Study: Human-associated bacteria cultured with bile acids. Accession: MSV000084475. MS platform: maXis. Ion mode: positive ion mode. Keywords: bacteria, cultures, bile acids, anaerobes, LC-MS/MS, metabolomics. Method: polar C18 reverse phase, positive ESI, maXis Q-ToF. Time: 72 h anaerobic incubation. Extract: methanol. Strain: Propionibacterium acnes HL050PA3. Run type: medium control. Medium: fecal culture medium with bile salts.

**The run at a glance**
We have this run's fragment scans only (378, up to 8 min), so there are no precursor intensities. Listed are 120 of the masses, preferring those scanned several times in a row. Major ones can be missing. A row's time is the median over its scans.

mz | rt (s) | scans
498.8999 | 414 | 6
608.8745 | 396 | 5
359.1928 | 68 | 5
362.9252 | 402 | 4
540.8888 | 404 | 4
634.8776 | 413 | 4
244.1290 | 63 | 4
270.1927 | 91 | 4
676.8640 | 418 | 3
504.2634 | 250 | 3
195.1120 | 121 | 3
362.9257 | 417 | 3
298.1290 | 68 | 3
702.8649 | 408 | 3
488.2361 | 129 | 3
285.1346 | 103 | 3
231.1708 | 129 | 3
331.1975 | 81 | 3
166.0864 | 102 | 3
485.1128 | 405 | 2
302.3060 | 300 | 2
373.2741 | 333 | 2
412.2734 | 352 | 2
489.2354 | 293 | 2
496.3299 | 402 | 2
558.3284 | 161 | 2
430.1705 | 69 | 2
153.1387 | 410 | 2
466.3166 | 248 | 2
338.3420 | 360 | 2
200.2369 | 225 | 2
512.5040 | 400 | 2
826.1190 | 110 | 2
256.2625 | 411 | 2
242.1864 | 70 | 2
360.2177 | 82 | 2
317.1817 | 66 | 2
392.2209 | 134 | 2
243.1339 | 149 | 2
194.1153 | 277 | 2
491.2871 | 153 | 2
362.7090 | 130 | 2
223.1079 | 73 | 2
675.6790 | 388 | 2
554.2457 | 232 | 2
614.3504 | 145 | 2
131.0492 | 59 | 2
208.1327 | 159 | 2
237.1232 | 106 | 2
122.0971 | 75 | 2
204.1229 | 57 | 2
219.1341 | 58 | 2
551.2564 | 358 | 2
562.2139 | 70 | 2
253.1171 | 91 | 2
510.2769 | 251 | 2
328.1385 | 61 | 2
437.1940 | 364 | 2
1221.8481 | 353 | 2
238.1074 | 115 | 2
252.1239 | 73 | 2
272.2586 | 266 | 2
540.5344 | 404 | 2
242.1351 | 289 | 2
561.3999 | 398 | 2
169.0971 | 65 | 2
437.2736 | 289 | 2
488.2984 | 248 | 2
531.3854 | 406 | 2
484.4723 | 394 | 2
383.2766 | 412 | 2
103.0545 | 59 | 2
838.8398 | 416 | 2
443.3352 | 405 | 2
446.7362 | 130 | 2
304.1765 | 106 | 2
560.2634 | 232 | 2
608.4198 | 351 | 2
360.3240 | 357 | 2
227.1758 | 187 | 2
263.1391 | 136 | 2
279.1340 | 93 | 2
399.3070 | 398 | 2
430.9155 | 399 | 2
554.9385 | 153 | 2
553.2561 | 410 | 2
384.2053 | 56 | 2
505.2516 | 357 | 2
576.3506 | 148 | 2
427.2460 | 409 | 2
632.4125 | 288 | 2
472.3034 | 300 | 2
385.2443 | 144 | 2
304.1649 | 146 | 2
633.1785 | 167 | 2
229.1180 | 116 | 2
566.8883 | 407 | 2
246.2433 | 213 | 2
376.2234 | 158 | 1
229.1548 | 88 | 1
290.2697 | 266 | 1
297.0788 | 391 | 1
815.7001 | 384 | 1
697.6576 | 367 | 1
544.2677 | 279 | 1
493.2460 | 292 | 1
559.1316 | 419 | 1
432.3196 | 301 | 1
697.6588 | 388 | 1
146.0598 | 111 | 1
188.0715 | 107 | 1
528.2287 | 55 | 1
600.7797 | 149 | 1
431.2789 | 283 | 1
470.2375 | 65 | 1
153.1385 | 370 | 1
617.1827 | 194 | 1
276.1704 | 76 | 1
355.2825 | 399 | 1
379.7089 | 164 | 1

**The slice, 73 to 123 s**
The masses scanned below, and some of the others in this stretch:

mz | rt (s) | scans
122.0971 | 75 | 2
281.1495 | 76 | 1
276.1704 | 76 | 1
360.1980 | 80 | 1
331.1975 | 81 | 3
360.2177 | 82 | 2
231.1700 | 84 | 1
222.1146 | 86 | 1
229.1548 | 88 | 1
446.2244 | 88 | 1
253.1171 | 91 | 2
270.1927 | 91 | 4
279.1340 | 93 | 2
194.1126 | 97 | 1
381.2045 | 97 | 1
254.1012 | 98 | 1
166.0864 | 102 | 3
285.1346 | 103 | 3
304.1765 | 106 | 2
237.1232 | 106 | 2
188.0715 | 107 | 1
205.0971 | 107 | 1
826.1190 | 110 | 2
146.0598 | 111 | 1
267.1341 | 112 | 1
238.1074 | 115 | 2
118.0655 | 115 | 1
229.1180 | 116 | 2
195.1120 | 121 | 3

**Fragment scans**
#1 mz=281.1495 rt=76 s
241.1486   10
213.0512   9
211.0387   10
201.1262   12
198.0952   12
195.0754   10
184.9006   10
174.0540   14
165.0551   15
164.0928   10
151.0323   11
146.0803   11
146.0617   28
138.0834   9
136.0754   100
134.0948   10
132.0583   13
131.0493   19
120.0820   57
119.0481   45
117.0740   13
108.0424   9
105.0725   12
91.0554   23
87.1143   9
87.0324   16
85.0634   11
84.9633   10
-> C14H21N2O4+; most likely C14H20N2O4 as [M+H]+. No structure assigned.

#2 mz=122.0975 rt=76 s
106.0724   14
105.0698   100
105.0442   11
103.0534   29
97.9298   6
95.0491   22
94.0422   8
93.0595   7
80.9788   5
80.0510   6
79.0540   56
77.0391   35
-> Losses from the precursor: NH3 to 105.0698, C2H7N to 77.0391. Fragments with one fitting formula: 105.0698 C8H9+, 79.0540 C6H7+, 77.0391 C6H5+.

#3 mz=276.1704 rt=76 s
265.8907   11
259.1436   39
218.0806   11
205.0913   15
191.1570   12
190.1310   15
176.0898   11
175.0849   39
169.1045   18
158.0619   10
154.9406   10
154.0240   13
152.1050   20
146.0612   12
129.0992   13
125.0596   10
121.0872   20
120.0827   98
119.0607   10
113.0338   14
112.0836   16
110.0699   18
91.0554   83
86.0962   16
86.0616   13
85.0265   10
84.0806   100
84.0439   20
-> C15H22N3O2+; most likely C15H21N3O2 as [M+H]+. No structure assigned.

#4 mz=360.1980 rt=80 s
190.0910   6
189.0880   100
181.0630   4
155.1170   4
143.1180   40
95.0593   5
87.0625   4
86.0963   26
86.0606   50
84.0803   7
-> Fragments with one fitting formula: 143.1180 C7H15N2O+, 86.0963 C5H12N+, 86.0606 C4H8NO+, 84.0803 C5H10N+. Often a marker: 86.0963 (leucine or isoleucine immonium); isomers are possible. Tentative formulas, best first: C12H30N3O9+ 0.24.

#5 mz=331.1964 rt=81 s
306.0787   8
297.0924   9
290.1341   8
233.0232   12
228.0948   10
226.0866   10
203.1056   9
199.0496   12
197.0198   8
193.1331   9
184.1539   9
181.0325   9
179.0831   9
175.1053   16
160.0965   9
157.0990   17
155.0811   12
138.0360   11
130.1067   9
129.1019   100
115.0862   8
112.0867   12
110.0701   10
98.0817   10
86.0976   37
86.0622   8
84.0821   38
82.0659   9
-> Ion formula C14H27N4O5+; adduct and structure open. A better scan would help confirm this.

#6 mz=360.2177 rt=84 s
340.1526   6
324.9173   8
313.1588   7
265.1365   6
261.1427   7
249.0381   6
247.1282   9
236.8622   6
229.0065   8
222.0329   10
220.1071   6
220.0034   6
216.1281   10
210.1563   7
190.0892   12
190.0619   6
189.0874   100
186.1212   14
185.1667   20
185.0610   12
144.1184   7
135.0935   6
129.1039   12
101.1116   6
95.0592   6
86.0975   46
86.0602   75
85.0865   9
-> Best ion formula, uncertain: C21H30NO4+. A better scan would help confirm this. Much of the strong signal is not assigned to this ion.

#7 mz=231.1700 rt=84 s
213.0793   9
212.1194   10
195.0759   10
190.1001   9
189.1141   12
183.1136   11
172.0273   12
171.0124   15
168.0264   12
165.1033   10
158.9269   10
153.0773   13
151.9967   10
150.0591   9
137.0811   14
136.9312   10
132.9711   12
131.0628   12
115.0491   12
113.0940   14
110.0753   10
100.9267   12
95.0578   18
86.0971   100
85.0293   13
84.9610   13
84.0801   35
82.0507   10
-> Best ion formula, uncertain: C11H23N2O3+.

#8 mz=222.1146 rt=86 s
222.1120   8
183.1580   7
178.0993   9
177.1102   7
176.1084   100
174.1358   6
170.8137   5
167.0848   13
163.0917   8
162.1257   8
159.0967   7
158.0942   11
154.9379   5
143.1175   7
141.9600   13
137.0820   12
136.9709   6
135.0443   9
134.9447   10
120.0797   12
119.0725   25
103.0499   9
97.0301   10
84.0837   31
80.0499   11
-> Losses from the precursor: CH2O2 to 176.1084. Fragments with one fitting formula: 80.0499 C5H6N+.

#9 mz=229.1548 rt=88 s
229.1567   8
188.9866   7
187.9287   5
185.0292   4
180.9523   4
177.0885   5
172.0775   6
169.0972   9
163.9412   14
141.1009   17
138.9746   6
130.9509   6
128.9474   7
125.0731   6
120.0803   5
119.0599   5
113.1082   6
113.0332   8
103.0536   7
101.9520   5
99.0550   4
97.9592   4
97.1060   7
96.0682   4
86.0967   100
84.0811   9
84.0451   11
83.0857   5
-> C11H21N2O3+; most likely C11H20N2O3 as [M+H]+. No structure assigned. Estimated probability 0.76. Likely class: Carboxylic acids and derivatives.
Annotated peaks: m/z 83.0857 C6H11+ (loss of C5H10N2O3); m/z 84.0451 C4H6NO+ (loss of C7H15NO2); m/z 84.0811 C5H10N+ (loss of C6H11NO3); m/z 86.0967 C5H12N+ (loss of C6H9NO3); m/z 99.0550 C4H7N2O+ (loss of C7H14O2); m/z 103.0536 C8H7+; m/z 113.1082 C6H13N2+ (loss of C5H8O3); m/z 119.0599 C7H7N2+; m/z 120.0803 C8H10N+; m/z 169.0972 C8H13N2O2+ (loss of C3H8O); m/z 229.1567 C11H21N2O3+ (precursor)

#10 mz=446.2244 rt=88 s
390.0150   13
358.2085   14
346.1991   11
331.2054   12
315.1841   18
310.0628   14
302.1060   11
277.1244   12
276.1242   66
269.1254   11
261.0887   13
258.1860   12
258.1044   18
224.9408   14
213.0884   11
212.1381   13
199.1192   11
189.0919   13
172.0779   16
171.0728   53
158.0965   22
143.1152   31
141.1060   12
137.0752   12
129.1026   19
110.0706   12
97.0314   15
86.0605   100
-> Best ion formula, uncertain: C18H32N5O8+. A better scan would help confirm this. Estimated probability 0.63.
Annotated peaks: m/z 86.0605 C4H8NO+; m/z 110.0706 C5H8N3+; m/z 129.1026 C6H13N2O+; m/z 158.0965 C11H12N+; m/z 189.0919 C12H13O2+; m/z 199.1192 C8H15N4O2+; m/z 212.1381 C10H18N3O2+; m/z 213.0884 C12H11N3O+•; m/z 258.1044 C5H16N5O7+ (loss of C13H16O); m/z 269.1254 C11H17N4O4+ (loss of C7H15NO4); m/z 276.1242 C15H18NO4+; m/z 358.2085 C15H28N5O5+ (loss of C3H4O3)

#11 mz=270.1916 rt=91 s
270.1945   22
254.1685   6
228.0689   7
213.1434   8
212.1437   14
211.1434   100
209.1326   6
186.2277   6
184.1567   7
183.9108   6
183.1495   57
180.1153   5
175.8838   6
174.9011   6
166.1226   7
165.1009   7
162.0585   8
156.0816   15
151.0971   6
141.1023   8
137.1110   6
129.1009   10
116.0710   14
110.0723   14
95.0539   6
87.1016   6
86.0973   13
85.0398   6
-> Best ion formula, uncertain: C12H24N5O2+. A better scan would help confirm this. Estimated probability 0.65.
Annotated peaks: m/z 85.0398 C3H5N2O+ (loss of C9H19N3O); m/z 86.0973 C5H12N+ (loss of C7H12N4O2); m/z 116.0710 C5H10NO2+ (loss of C7H14N4); m/z 141.1023 C7H13N2O+ (loss of C5H11N3O); m/z 151.0971 C7H11N4+ (loss of C5H13NO2); m/z 166.1226 C10H16NO+ (loss of C2H8N4O); m/z 183.1495 C10H19N2O+ (loss of C2H5N3O); m/z 211.1434 C11H19N2O2+ (loss of CH5N3); m/z 270.1945 C12H24N5O2+ (precursor)
Candidates for C12H23N5O2 [M+H]+, with the chance of each: cyclo(L-Leu-Arg), CC(C)CC1NC(=O)C(CCCNC(=N)N)NC1=O: 25%; CCC(C)C1NC(=O)C(CCCNC(=N)N)NC1=O (in silico): 3%; something else: 72%

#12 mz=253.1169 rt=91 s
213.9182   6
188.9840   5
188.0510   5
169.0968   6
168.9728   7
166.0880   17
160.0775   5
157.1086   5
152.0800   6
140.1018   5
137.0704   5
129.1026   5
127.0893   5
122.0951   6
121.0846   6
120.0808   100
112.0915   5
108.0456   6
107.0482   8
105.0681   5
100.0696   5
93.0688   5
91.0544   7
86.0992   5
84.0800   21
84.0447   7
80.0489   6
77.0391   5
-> Tentatively Ser-phe, NC(CO)C(=O)NC(Cc1ccccc1)C(=O)O or a related isomer (C12H16N2O4, [M+H]+). A better scan would help confirm this. Estimated probability 0.56.
Annotated peaks: m/z 77.0391 C6H5+ (loss of C6H12N2O4); m/z 80.0489 C5H6N+ (loss of C7H11NO4); m/z 84.0447 C4H6NO+ (loss of C8H11NO3); m/z 84.0800 C5H10N+ (loss of C7H7NO4); m/z 91.0544 C7H7+ (loss of C5H10N2O4); m/z 107.0482 C7H7O+ (loss of C5H10N2O3); m/z 120.0808 C8H10N+ (loss of C4H7NO4); m/z 129.1026 C6H13N2O+ (loss of C6H4O3); m/z 137.0704 C7H9N2O+ (loss of C5H8O3); m/z 169.0968 C8H13N2O2+ (loss of C4H4O2)
Candidates for C12H16N2O4 [M+H]+, with the chance of each: Ser-phe, NC(CO)C(=O)NC(Cc1ccccc1)C(=O)O: 16%; H-Phe-Ser-OH, NC(Cc1ccccc1)C(=O)NC(CO)C(=O)O: 3%; something else: 81%

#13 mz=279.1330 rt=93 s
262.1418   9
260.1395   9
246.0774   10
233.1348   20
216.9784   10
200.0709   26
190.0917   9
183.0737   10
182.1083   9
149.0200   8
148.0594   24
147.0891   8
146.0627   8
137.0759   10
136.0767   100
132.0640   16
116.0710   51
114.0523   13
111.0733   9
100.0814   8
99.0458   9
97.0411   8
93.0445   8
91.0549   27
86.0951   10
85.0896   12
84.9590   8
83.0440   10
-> Best ion formula, uncertain: C14H19N2O4+.

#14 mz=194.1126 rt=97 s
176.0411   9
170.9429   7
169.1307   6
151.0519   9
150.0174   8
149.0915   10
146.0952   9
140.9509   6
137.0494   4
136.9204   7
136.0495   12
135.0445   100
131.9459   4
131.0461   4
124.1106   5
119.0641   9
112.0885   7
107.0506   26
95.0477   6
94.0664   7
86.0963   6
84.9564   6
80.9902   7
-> Losses from the precursor: CH3NO to 149.0915. Fragments with one fitting formula: 149.0915 C5H13N2O3+.

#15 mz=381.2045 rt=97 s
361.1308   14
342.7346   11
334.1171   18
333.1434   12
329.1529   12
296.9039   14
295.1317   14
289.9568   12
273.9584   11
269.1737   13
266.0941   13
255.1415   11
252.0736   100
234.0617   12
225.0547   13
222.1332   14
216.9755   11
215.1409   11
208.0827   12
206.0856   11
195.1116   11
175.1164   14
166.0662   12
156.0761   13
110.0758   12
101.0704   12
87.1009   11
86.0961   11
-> Fragments with one fitting formula: 156.0761 C6H10N3O2+, 101.0704 C4H9N2O+, 86.0961 C5H12N+.

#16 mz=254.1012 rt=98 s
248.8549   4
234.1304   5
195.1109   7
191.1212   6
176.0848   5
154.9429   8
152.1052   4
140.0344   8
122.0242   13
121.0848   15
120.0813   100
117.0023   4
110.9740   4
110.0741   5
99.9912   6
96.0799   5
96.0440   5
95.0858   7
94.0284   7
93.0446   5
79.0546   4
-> Best ion formula, uncertain: C12H16NO5+. A better scan would help confirm this. Estimated probability 0.75.
Annotated peaks: m/z 79.0546 C6H7+ (loss of C6H9NO5); m/z 94.0284 C5H4NO+ (loss of C7H12O4); m/z 95.0858 C7H11+ (loss of C5H5NO5); m/z 96.0440 C5H6NO+ (loss of C7H10O4); m/z 96.0799 C6H10N+ (loss of C6H6O5); m/z 120.0813 C8H10N+ (loss of C4H6O5); m/z 122.0242 C6H4NO2+ (loss of C6H12O3); m/z 140.0344 C6H6NO3+ (loss of C6H10O2)

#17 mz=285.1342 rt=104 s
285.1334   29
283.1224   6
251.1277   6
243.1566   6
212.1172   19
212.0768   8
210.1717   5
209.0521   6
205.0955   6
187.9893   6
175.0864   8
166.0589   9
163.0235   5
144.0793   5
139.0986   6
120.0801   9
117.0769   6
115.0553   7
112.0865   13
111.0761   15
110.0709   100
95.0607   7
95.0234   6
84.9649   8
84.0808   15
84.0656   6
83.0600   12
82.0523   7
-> C15H17N4O2+; most likely C15H16N4O2 as [M+H]+. No structure assigned. A better scan would help confirm this. Estimated probability 0.75.
Annotated peaks: m/z 83.0600 C4H7N2+; m/z 84.0808 C5H10N+; m/z 95.0234 C4H3N2O+ (loss of C11H14N2O); m/z 95.0607 C5H7N2+ (loss of C10H10N2O2); m/z 110.0709 C5H8N3+ (loss of C10H9NO2); m/z 112.0865 C5H10N3+ (loss of C10H7NO2); m/z 120.0801 C8H10N+ (loss of C7H7N3O2); m/z 139.0986 C6H11N4+ (loss of C9H6O2); m/z 175.0864 C10H11N2O+ (loss of C5H6N2O); m/z 212.1172 C13H14N3+ (loss of C2H3NO2); m/z 285.1334 C15H17N4O2+ (precursor)
Candidates for C15H16N4O2 [M+H]+, with the chance of each: CYCLO(-HIS-PHE), O=C1NC(Cc2cnc[nH]2)C(=O)NC1Cc1ccccc1: 15%; something else: 85%

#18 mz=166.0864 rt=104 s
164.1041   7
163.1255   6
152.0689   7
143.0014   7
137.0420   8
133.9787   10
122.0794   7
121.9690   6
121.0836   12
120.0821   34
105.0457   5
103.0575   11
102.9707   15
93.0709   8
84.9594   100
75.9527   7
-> Ion formula C9H12NO2+; adduct and structure open. A better scan would help confirm this. Much of the strong signal is not assigned to this ion.

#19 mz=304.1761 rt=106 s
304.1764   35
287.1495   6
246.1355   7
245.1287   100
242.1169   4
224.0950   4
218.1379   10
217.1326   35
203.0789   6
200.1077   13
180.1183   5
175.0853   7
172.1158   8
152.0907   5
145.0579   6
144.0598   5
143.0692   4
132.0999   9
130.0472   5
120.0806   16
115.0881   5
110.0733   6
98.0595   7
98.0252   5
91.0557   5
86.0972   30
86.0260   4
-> Likely N=C(N)NCCCC1NC(=O)C(Cc2ccccc2)NC1=O or a close isomer (C15H21N5O2, [M+H]+). Estimated probability 0.73. Likely class: Carboxylic acids and derivatives.
Annotated peaks: m/z 86.0972 C5H12N+; m/z 98.0595 C5H8NO+; m/z 120.0806 C8H10N+ (loss of C7H12N4O2); m/z 200.1077 C13H14NO+ (loss of C2H8N4O); m/z 217.1326 C13H17N2O+ (loss of C2H5N3O); m/z 245.1287 C14H17N2O2+ (loss of CH5N3); m/z 246.1355 C12H16N5O+ (loss of C3H6O); m/z 287.1495 C15H19N4O2+ (loss of NH3); m/z 304.1764 C15H22N5O2+ (precursor)

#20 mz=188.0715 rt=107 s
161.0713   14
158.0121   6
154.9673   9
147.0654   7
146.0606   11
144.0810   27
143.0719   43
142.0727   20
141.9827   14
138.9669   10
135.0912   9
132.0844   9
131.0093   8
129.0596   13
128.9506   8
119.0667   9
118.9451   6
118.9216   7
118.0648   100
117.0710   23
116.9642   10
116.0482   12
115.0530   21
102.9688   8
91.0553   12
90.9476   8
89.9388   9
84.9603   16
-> Best ion formula, uncertain: C11H10NO2+. Estimated probability 0.86.
Annotated peaks: m/z 118.0648 C8H8N+ (loss of C3H2O2); m/z 143.0719 C10H9N+•; m/z 144.0810 C10H10N+ (loss of CO2); m/z 146.0606 C9H8NO+ (loss of C2H2O)

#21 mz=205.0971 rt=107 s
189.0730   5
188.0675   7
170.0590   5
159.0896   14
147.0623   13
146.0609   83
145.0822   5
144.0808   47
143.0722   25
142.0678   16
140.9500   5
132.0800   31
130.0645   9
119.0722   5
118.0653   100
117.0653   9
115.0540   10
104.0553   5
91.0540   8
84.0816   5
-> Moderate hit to Tryptophan, NC(Cc1c[nH]c2ccccc12)C(=O)O; C11H12N2O2 as [M+H]+. The formula is firmer than the structure.
Annotated peaks: m/z 91.0540 C7H7+ (loss of C4H6N2O2); m/z 115.0540 C9H7+ (loss of C2H6N2O2); m/z 117.0653 C4H9N2O2+ (loss of C7H4); m/z 118.0653 C8H8N+ (loss of C3H5NO2); m/z 130.0645 C9H8N+ (loss of C2H5NO2); m/z 132.0800 C9H10N+ (loss of C2H3NO2); m/z 143.0722 C10H9N+•; m/z 144.0808 C10H10N+ (loss of CH3NO2); m/z 146.0609 C9H8NO+ (loss of C2H5NO); m/z 170.0590 C11H8NO+ (loss of H2O + NH3)

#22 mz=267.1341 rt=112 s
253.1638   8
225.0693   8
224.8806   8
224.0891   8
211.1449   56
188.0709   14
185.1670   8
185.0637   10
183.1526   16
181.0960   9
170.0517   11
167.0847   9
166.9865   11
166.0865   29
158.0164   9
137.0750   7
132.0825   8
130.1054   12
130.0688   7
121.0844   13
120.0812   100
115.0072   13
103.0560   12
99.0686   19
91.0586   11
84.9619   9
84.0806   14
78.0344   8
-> C13H19N2O4+; most likely C13H18N2O4 as [M+H]+. No structure assigned. Estimated probability 0.83. Likely class: Carboxylic acids and derivatives.
Annotated peaks: m/z 78.0344 C5H4N+ (loss of C8H15NO4); m/z 84.0806 C5H10N+ (loss of C8H9NO4); m/z 120.0812 C8H10N+ (loss of C5H9NO4); m/z 166.0865 C9H12NO2+ (loss of C4H7NO2); m/z 181.0960 C9H13N2O2+ (loss of C4H6O2); m/z 188.0709 C11H10NO2+; m/z 211.1449 C11H19N2O2+ (loss of C2O2)
Candidates for C13H18N2O4 [M+H]+, with the chance of each: H-Thr-Phe-OH, CC(O)C(N)C(=O)NC(Cc1ccccc1)C(=O)O: 19%; 2-(2-hydroxypropylcarbamoylamino)-3-phenylpropanoic acid, CC(O)CNC(=O)NC(Cc1ccccc1)C(=O)O: 5%; something else: 76%

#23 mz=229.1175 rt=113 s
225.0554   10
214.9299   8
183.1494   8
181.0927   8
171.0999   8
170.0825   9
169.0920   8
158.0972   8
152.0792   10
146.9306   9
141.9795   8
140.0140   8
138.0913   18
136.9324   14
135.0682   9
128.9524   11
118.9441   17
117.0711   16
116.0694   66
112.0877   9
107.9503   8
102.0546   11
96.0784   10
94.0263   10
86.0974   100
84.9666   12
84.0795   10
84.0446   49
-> Ion formula C10H17N2O4+; adduct and structure open. A better scan would help confirm this. Estimated probability 0.97.
Annotated peaks: m/z 84.0446 C4H6NO+ (loss of C6H11NO3); m/z 86.0974 C5H12N+ (loss of C5H5NO4); m/z 102.0546 C4H8NO2+ (loss of C6H9NO2); m/z 138.0913 C8H12NO+ (loss of C2H5NO3)

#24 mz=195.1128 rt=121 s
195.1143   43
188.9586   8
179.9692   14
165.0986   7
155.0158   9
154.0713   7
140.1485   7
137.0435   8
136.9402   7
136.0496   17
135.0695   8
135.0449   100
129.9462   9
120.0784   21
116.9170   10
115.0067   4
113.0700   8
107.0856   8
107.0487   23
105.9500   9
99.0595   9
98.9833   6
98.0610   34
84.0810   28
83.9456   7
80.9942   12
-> C10H15N2O2+; most likely C10H14N2O2 as [M+H]+. No structure assigned. Estimated probability 0.85.
Annotated peaks: m/z 84.0810 C5H10N+ (loss of C5H5NO2); m/z 98.0610 C5H8NO+ (loss of C5H7NO); m/z 107.0487 C7H7O+ (loss of C3H8N2O); m/z 107.0856 C8H11+ (loss of C2H4N2O2); m/z 113.0700 C5H9N2O+ (loss of C5H6O); m/z 135.0449 C8H7O2+ (loss of C2H8N2); m/z 195.1143 C10H15N2O2+ (precursor)
Candidates for C10H14N2O2 [M+H]+, with the chance of each: 4-[(2-aminoethylamino)methyl]benzoic acid, NCCNCc1ccc(C(=O)O)cc1: 19%; something else: 81%

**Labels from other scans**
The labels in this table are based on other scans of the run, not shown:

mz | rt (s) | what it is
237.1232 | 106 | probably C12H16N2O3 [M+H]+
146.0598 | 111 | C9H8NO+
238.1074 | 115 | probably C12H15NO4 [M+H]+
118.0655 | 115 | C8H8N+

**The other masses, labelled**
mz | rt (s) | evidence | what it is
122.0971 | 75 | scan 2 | no label
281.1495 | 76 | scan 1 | probably C14H20N2O4 [M+H]+
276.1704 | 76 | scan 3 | probably C15H21N3O2 [M+H]+
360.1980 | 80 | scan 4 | no label
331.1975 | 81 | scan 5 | probably C14H27N4O5+
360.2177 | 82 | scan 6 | tentatively C21H30NO4+ (the spectrum may be mixed)
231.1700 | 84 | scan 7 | tentatively C11H23N2O3+
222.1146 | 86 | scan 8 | no label
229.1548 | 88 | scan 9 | probably C11H20N2O3 [M+H]+
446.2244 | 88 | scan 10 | tentatively C18H32N5O8+
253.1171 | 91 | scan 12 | tentatively Ser-phe or an isomer, C12H16N2O4 [M+H]+
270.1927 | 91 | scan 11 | tentatively C12H24N5O2+
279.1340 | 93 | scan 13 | tentatively C14H19N2O4+
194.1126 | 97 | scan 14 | no label
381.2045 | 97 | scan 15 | no label
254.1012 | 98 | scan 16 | tentatively C12H16NO5+
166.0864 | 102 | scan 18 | probably C9H12NO2+ (the spectrum may be mixed)
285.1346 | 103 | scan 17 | probably C15H16N4O2 [M+H]+
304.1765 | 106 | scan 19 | likely N=C(N)NCCCC1NC(=O)C(Cc2ccccc2)NC1=O or an isomer, C15H21N5O2 [M+H]+
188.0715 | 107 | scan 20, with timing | probably [M+H-NH3]+ of the molecule that gives 205.0971 (tentatively Tryptophan or an isomer)
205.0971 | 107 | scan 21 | tentatively Tryptophan or an isomer, C11H12N2O2 [M+H]+
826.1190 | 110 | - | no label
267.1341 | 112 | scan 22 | probably C13H18N2O4 [M+H]+
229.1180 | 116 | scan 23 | probably C10H17N2O4+
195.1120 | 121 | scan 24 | probably C10H14N2O2 [M+H]+

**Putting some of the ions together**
- At 107 s, 2 masses probably come from one molecule, tentatively Tryptophan or an isomer (C11H12N2O2): 205.0971 [M+H]+ and 188.0715 [M+H-NH3]+.